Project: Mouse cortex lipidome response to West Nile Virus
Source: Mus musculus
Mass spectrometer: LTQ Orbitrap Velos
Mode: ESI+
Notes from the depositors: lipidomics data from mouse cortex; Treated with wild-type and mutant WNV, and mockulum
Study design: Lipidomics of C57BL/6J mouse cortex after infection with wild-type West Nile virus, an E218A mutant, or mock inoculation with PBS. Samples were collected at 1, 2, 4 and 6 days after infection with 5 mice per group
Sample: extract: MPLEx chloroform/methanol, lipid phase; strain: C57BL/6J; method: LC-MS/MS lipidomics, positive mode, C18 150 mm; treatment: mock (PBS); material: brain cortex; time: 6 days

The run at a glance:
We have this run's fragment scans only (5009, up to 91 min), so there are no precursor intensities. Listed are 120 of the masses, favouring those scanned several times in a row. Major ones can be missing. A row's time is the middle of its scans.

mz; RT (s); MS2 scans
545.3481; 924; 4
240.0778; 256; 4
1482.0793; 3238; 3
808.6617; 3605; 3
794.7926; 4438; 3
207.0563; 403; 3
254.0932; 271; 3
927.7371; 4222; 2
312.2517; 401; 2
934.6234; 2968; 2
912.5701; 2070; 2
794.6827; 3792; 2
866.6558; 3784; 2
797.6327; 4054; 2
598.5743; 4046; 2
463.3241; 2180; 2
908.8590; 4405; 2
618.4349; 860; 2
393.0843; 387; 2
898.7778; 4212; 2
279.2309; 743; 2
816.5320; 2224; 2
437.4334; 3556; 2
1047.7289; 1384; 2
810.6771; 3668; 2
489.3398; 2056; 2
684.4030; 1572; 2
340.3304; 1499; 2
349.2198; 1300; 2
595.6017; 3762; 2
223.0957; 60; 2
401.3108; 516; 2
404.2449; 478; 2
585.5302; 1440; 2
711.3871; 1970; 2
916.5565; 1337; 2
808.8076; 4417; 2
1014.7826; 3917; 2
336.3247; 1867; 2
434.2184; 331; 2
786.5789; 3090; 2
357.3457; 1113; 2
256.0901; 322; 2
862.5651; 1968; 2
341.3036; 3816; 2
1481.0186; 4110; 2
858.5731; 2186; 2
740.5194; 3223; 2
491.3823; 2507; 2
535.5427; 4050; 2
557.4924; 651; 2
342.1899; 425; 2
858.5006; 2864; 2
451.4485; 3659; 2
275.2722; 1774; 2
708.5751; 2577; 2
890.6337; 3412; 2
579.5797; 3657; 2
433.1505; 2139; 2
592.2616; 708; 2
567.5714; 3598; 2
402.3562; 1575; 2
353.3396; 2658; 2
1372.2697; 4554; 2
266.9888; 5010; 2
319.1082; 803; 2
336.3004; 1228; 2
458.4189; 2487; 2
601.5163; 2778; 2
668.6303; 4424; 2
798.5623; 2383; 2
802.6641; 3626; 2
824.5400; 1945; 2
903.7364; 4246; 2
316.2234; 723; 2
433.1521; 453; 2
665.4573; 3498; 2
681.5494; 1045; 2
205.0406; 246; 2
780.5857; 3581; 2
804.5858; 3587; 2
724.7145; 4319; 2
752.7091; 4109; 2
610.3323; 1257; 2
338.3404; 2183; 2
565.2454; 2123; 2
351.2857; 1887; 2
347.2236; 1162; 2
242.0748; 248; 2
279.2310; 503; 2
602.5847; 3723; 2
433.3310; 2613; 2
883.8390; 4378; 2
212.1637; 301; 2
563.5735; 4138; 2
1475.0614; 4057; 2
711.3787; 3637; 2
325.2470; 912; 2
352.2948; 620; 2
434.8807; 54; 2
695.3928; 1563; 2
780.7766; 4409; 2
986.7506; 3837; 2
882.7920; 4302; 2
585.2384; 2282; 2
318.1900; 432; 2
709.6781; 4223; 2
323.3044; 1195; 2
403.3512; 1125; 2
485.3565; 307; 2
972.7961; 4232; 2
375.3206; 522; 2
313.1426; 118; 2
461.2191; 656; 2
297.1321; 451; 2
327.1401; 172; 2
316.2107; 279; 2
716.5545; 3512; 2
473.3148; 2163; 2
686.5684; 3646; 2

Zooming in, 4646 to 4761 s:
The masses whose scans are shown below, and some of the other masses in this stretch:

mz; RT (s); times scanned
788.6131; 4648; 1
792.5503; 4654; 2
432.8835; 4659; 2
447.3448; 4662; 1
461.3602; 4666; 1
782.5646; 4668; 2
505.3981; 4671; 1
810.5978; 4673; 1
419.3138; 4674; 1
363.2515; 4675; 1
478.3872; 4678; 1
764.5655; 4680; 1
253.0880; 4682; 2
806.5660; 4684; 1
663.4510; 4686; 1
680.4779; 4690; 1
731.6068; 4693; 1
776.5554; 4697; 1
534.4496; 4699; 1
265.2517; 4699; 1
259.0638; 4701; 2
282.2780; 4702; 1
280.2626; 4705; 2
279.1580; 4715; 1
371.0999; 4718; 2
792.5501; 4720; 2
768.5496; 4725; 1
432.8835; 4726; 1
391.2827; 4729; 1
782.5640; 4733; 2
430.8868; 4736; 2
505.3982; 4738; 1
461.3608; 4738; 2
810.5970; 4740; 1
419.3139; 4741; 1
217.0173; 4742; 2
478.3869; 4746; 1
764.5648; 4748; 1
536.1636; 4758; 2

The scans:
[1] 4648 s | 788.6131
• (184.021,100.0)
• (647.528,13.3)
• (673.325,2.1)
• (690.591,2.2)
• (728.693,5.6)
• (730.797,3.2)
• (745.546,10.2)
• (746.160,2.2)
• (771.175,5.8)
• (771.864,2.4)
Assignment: Tentative composition C44H87NO8P+.

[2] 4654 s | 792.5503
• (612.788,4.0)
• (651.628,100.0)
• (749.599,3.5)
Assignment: Tentative composition C45H79NO8P+. Some main peaks are unassigned, so the spectrum may be mixed.

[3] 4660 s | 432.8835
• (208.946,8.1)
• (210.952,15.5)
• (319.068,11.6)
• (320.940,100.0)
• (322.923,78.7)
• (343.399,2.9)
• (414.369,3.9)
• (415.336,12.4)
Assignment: Reads as inorganic or metal-containing ion. This scan alone may not settle the call. (p = 0.78)

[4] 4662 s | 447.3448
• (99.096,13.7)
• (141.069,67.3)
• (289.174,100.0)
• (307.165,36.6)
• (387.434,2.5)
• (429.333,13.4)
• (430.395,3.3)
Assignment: Tentative composition C28H47O4+. Some main peaks are unassigned, so the spectrum may be mixed.

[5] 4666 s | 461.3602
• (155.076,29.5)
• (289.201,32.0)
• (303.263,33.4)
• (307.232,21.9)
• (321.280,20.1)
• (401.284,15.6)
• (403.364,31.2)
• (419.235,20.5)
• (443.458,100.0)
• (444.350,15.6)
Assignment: Tentative composition C29H49O4+. This scan alone may not settle the call. Some main peaks are unassigned, so the spectrum may be mixed.

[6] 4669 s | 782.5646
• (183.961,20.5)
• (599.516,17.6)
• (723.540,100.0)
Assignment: Tentative composition C42H82NNaO8P+. Some main peaks are unassigned, so the spectrum may be mixed.

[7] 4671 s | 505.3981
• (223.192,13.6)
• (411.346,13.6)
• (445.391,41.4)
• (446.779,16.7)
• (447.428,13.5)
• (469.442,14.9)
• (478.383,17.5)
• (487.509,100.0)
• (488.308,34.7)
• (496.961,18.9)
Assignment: Tentative composition C30H53N2O4+. This scan alone may not settle the call.

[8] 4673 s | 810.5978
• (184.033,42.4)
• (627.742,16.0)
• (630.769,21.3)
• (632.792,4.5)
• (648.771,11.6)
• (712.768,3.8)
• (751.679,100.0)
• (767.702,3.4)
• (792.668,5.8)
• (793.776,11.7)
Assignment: Tentative composition C46H85NO8P+. Some main peaks are unassigned, so the spectrum may be mixed.

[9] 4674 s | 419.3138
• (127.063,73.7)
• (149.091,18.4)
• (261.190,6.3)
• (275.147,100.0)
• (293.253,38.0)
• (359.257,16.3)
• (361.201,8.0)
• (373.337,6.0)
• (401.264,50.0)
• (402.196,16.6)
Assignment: Ion formula C26H43O4+; adduct and structure open. This scan alone may not settle the call. Some main peaks are unassigned, so the spectrum may be mixed.

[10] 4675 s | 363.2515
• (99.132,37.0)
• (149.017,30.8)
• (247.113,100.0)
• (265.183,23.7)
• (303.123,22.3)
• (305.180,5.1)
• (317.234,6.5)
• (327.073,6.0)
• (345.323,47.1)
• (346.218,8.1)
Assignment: Ion formula C22H35O4+; adduct and structure open. This scan alone may not settle the call. Some main peaks are unassigned, so the spectrum may be mixed.

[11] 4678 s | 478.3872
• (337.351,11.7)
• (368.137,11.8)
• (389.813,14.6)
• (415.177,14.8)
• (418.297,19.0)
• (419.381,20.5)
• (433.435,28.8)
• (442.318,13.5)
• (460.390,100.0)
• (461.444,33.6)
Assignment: Tentative composition C29H52NO4+. This scan alone may not settle the call.

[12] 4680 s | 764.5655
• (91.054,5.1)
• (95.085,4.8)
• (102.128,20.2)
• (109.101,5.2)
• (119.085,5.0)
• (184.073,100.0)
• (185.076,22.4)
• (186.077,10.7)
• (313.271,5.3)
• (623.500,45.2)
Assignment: Fragments with one fitting formula: 119.085 C9H11+, 109.101 C8H13+, 102.128 C6H16N+, 91.054 C7H7+. No confident formula. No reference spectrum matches.

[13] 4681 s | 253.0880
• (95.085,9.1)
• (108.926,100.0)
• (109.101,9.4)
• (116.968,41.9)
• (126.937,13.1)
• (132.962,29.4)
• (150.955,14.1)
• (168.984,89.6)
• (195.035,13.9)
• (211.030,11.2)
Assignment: Fragments with one fitting formula: 109.101 C8H13+, 95.085 C7H11+. No confident formula. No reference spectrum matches.

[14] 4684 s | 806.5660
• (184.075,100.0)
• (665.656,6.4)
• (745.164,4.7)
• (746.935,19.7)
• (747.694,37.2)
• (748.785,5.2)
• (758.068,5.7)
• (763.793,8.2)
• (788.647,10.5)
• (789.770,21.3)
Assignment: Likely formula C46H80NO8P ([M+H]+, ion C46H81NO8P+). (p = 0.83). Class: Glycerophospholipids.
Peaks:
- 184.075 = C12H10NO+

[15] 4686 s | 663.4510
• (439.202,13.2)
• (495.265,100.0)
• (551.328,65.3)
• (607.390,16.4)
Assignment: Likely Tris(2,4-di-tert-butylphenyl)phosphate, CC(C)(C)c1ccc(OP(=O)(Oc2ccc(C(C)(C)C)cc2C(C)(C)C)Oc2ccc(C(C)(C)C)cc2C(C)(C)C)c(C(C)(C)C)c1 (C42H63O4P, [M+H]+). (p = 0.80).
Peaks:
- 607.390 = C38H56O4P+ (loss of C4H8)
- 551.328 = C34H48O4P+
- 495.265 = C30H40O4P+
- 439.202 = C26H32O4P+
Chance of each structure for C42H63O4P [M+H]+:
- 0.80 Tris(2,4-di-tert-butylphenyl)phosphate, CC(C)(C)c1ccc(OP(=O)(Oc2ccc(C(C)(C)C)cc2C(C)(C)C)Oc2ccc(C(C)(C)C)cc2C(C)(C)C)c(C(C)(C)C)c1
- 0.04 tris(3,5-ditert-butylphenyl) phosphate, CC(C)(C)c1cc(OP(=O)(Oc2cc(C(C)(C)C)cc(C(C)(C)C)c2)Oc2cc(C(C)(C)C)cc(C(C)(C)C)c2)cc(C(C)(C)C)c1
- 0.16 something else

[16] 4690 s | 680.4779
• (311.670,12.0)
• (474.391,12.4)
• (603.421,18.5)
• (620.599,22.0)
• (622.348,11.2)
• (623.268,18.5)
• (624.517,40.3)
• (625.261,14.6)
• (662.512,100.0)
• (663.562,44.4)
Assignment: Tentative composition C42H67NO4P+. This ion alone may not settle the call.

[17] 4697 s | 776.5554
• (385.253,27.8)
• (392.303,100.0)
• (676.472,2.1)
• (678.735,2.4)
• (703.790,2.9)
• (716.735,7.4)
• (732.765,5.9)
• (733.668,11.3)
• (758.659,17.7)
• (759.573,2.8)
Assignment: Tentative composition C45H79NO7P+. This scan alone may not settle the call. (p = 0.72)

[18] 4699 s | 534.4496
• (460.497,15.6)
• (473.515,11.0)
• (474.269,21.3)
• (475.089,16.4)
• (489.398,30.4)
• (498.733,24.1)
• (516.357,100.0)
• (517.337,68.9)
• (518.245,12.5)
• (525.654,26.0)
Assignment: Tentative composition C33H60NO4+. This scan alone may not settle the call. Some main peaks are unassigned, so the spectrum may be mixed.

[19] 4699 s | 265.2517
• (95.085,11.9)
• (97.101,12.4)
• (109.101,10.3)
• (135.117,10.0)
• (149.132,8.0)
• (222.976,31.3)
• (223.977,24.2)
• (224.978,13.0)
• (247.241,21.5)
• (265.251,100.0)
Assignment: Ion formula C18H33O+; adduct and structure open. (p = 1.00). Class: Fatty Acyls.
Peaks:
- 265.251 = C18H33O+ (precursor)
- 247.241 = C18H31+ (loss of H2O)
- 149.132 = C11H17+
- 135.117 = C10H15+
- 109.101 = C8H13+
- 97.101 = C7H13+
- 95.085 = C7H11+

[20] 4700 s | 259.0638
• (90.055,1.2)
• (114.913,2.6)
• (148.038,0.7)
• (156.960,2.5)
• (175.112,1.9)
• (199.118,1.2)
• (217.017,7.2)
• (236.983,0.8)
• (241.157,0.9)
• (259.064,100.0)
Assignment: Precursor loses C3H6 to 217.017. No confident formula. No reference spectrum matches.

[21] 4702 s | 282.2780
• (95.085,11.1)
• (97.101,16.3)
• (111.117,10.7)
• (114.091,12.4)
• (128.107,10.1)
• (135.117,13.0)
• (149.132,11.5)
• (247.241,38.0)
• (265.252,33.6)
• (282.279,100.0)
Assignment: Tentatively the lipid FA 18:1 amide (C18H35NO, [M+H]+). (p = 0.53).
Peaks:
- 282.279 = C18H36NO+ (precursor)
- 265.252 = C18H33O+ (loss of NH3)
- 247.241 = C18H31+ (loss of H2O + NH3)
- 149.132 = C11H17+
- 135.117 = C10H15+
- 128.107 = C7H14NO+
- 114.091 = C6H12NO+
- 111.117 = C8H15+
- 97.101 = C7H13+
- 95.085 = C7H11+

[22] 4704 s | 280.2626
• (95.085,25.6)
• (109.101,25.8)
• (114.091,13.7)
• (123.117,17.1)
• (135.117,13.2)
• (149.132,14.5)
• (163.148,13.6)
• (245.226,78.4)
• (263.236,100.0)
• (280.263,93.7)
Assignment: Probably FA 18:2 amide, C18H33NO, as [M+H]+. (p = 0.74).
Peaks:
- 280.263 = C18H34NO+ (precursor)
- 263.236 = C18H31O+ (loss of NH3)
- 245.226 = C18H29+ (loss of H2O + NH3)
- 163.148 = C12H19+
- 149.132 = C11H17+
- 135.117 = C10H15+
- 123.117 = C9H15+
- 114.091 = C6H12NO+
- 109.101 = C8H13+
- 95.085 = C7H11+

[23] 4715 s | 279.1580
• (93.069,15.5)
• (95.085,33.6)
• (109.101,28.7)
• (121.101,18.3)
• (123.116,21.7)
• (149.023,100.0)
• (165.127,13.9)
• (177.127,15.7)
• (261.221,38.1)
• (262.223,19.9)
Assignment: Likely formula C16H22O4 ([M+H]+, ion C16H23O4+). (p = 0.91).
Peaks:
- 177.127 = C12H17O+
- 165.127 = C11H17O+
- 149.023 = C8H5O3+
- 123.116 = C9H15+
- 121.101 = C9H13+
- 109.101 = C8H13+
- 95.085 = C7H11+
- 93.069 = C7H9+
Chance of each structure for C16H22O4 [M+H]+:
- 0.20 Dibutyl phthalate, CCCCOC(=O)c1ccccc1C(=O)OCCCC
- 0.11 Diisobutyl phthalate, CC(C)COC(=O)c1ccccc1C(=O)OCC(C)C
- 0.06 MEHP, CCCCC(CC)COC(=O)c1ccccc1C(=O)O
- 0.04 Octyl hydrogen phthalate, CCCCCCCCOC(=O)c1ccccc1C(=O)O
- 0.59 something else

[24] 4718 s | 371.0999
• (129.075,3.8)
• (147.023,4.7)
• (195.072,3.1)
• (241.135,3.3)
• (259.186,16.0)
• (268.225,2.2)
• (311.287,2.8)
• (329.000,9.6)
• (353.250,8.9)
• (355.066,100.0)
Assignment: Reads as siloxane background ion. This scan alone may not settle the call. (p = 0.93)

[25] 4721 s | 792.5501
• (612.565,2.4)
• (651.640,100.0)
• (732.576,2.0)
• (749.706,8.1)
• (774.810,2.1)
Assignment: Tentative composition C45H79NO8P+. Some main peaks are unassigned, so the spectrum may be mixed.

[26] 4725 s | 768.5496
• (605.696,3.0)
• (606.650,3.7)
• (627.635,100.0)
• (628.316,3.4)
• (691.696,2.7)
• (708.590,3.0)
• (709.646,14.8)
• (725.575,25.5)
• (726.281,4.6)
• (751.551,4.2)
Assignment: Tentative composition C43H79NO8P+. This scan alone may not settle the call. Some main peaks are unassigned, so the spectrum may be mixed.

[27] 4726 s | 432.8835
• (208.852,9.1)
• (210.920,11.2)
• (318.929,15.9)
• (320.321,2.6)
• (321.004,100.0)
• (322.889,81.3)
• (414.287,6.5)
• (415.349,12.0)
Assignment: Reads as inorganic or metal-containing ion. This scan alone may not settle the call. (p = 0.78)

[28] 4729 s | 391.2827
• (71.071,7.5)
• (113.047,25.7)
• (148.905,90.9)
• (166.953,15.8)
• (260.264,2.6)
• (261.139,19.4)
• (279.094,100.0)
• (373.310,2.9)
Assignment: Tentative composition C24H39O4+. This scan alone may not settle the call. Some main peaks are unassigned, so the spectrum may be mixed.

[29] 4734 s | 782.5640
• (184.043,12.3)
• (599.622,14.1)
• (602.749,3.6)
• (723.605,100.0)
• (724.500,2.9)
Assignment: Ion formula C42H82NNaO8P+; adduct and structure open. This scan alone may not settle the call.

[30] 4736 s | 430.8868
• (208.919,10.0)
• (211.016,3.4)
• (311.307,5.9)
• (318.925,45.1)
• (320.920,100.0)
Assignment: Reads as inorganic or metal-containing ion. This scan alone may not settle the call. (p = 0.78)

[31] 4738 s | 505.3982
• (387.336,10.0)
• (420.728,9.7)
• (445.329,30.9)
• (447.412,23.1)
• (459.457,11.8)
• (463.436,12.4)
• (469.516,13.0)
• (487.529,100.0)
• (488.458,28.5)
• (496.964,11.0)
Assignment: Tentative composition C30H53N2O4+. This scan alone may not settle the call.

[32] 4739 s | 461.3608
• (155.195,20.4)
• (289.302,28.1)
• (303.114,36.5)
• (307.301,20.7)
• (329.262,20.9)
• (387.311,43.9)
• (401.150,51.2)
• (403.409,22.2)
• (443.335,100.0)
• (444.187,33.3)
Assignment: Tentative composition C29H49O4+. This scan alone may not settle the call. Some main peaks are unassigned, so the spectrum may be mixed.

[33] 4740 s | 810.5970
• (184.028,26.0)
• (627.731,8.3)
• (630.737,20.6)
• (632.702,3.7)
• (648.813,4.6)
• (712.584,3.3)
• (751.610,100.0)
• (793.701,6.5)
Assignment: Tentative composition C46H85NO8P+. This scan alone may not settle the call.

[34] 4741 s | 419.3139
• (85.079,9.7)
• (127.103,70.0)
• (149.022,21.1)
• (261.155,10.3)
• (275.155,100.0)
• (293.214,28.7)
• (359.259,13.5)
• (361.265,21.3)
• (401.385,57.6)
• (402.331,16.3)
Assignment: Ion formula C26H43O4+; adduct and structure open. This scan alone may not settle the call. Some main peaks are unassigned, so the spectrum may be mixed.

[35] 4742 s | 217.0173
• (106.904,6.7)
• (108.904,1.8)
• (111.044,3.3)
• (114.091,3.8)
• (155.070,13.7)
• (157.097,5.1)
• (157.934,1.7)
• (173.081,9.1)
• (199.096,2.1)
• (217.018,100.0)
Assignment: Fragments with one fitting formula: 111.044 C6H7O2+. No confident formula. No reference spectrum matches.

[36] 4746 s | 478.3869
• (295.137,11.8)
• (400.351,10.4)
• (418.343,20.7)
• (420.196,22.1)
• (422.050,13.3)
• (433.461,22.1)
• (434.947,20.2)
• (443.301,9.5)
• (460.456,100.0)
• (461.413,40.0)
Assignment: Tentative composition C29H52NO4+.

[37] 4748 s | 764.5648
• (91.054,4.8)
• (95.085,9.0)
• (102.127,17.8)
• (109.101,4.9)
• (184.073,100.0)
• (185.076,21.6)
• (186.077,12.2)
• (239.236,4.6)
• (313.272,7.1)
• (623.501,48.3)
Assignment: Fragments with one fitting formula: 102.127 C6H16N+, 95.085 C7H11+. No confident formula. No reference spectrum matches.

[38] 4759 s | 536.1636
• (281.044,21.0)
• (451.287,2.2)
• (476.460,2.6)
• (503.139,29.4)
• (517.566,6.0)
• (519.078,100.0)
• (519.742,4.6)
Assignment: Reads as siloxane background ion. This scan alone may not settle the call. (p = 0.93)

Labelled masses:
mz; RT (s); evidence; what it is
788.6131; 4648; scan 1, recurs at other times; tentatively C44H87NO8P+ (perhaps background, or a peak's tail)
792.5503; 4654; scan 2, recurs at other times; tentatively C45H79NO8P+ (the spectrum may be mixed) (perhaps background, or a peak's tail)
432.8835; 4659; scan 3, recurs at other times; probably an inorganic or metal-containing ion (perhaps background, or a peak's tail)
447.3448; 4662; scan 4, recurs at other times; tentatively C28H47O4+ (the spectrum may be mixed) (perhaps background, or a peak's tail)
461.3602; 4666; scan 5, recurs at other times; tentatively C29H49O4+ (the spectrum may be mixed) (perhaps background, or a peak's tail)
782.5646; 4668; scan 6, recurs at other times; tentatively C42H82NNaO8P+ (the spectrum may be mixed) (perhaps background, or a peak's tail)
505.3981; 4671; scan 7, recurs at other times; tentatively C30H53N2O4+ (perhaps background, or a peak's tail)
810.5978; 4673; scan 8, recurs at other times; tentatively C46H85NO8P+ (the spectrum may be mixed) (perhaps background, or a peak's tail)
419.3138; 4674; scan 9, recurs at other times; probably C26H43O4+ (the spectrum may be mixed) (perhaps background, or a peak's tail)
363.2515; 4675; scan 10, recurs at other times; probably C22H35O4+ (the spectrum may be mixed) (perhaps background, or a peak's tail)
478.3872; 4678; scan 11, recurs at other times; tentatively C29H52NO4+ (perhaps background, or a peak's tail)
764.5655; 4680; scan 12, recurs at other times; not assigned (perhaps background, or a peak's tail)
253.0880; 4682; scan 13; not assigned
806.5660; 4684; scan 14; probably C46H80NO8P [M+H]+
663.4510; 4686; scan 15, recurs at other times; likely Tris(2,4-di-tert-butylphenyl)phosphate, C42H63O4P [M+H]+, usually a lab contaminant (perhaps background, or a peak's tail)
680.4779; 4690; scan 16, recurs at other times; tentatively C42H67NO4P+ (perhaps background, or a peak's tail)
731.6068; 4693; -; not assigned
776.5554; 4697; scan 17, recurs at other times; tentatively C45H79NO7P+ (perhaps background, or a peak's tail)
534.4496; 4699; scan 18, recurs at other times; tentatively C33H60NO4+ (the spectrum may be mixed) (perhaps background, or a peak's tail)
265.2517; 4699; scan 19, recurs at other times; C18H33O+ (perhaps background, or a peak's tail)
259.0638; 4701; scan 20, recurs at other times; not assigned (perhaps background, or a peak's tail)
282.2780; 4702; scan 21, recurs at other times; tentatively FA 18:1 amide, C18H35NO [M+H]+, usually a lab contaminant (perhaps background, or a peak's tail)
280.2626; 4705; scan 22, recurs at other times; likely FA 18:2 amide, C18H33NO [M+H]+ (perhaps background, or a peak's tail)
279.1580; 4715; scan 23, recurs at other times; probably C16H22O4 [M+H]+ (perhaps background, or a peak's tail)
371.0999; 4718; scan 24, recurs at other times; probably a siloxane background ion (perhaps background, or a peak's tail)
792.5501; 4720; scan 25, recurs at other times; tentatively C45H79NO8P+ (the spectrum may be mixed) (perhaps background, or a peak's tail)
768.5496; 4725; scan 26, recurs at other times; tentatively C43H79NO8P+ (the spectrum may be mixed) (perhaps background, or a peak's tail)
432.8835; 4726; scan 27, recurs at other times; probably an inorganic or metal-containing ion (perhaps background, or a peak's tail)
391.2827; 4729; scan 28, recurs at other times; tentatively C24H39O4+ (the spectrum may be mixed) (perhaps background, or a peak's tail)
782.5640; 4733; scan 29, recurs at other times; probably C42H82NNaO8P+ (perhaps background, or a peak's tail)
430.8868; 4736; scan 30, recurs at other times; probably an inorganic or metal-containing ion (perhaps background, or a peak's tail)
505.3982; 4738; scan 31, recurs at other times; tentatively C30H53N2O4+ (perhaps background, or a peak's tail)
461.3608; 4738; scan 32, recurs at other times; tentatively C29H49O4+ (the spectrum may be mixed) (perhaps background, or a peak's tail)
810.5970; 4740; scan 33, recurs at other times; tentatively C46H85NO8P+ (perhaps background, or a peak's tail)
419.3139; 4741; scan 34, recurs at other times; probably C26H43O4+ (the spectrum may be mixed) (perhaps background, or a peak's tail)
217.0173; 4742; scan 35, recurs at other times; not assigned (perhaps background, or a peak's tail)
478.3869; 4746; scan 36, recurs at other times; tentatively C29H52NO4+ (perhaps background, or a peak's tail)
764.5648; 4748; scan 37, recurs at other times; not assigned (perhaps background, or a peak's tail)
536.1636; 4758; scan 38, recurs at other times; probably a siloxane background ion (perhaps background, or a peak's tail)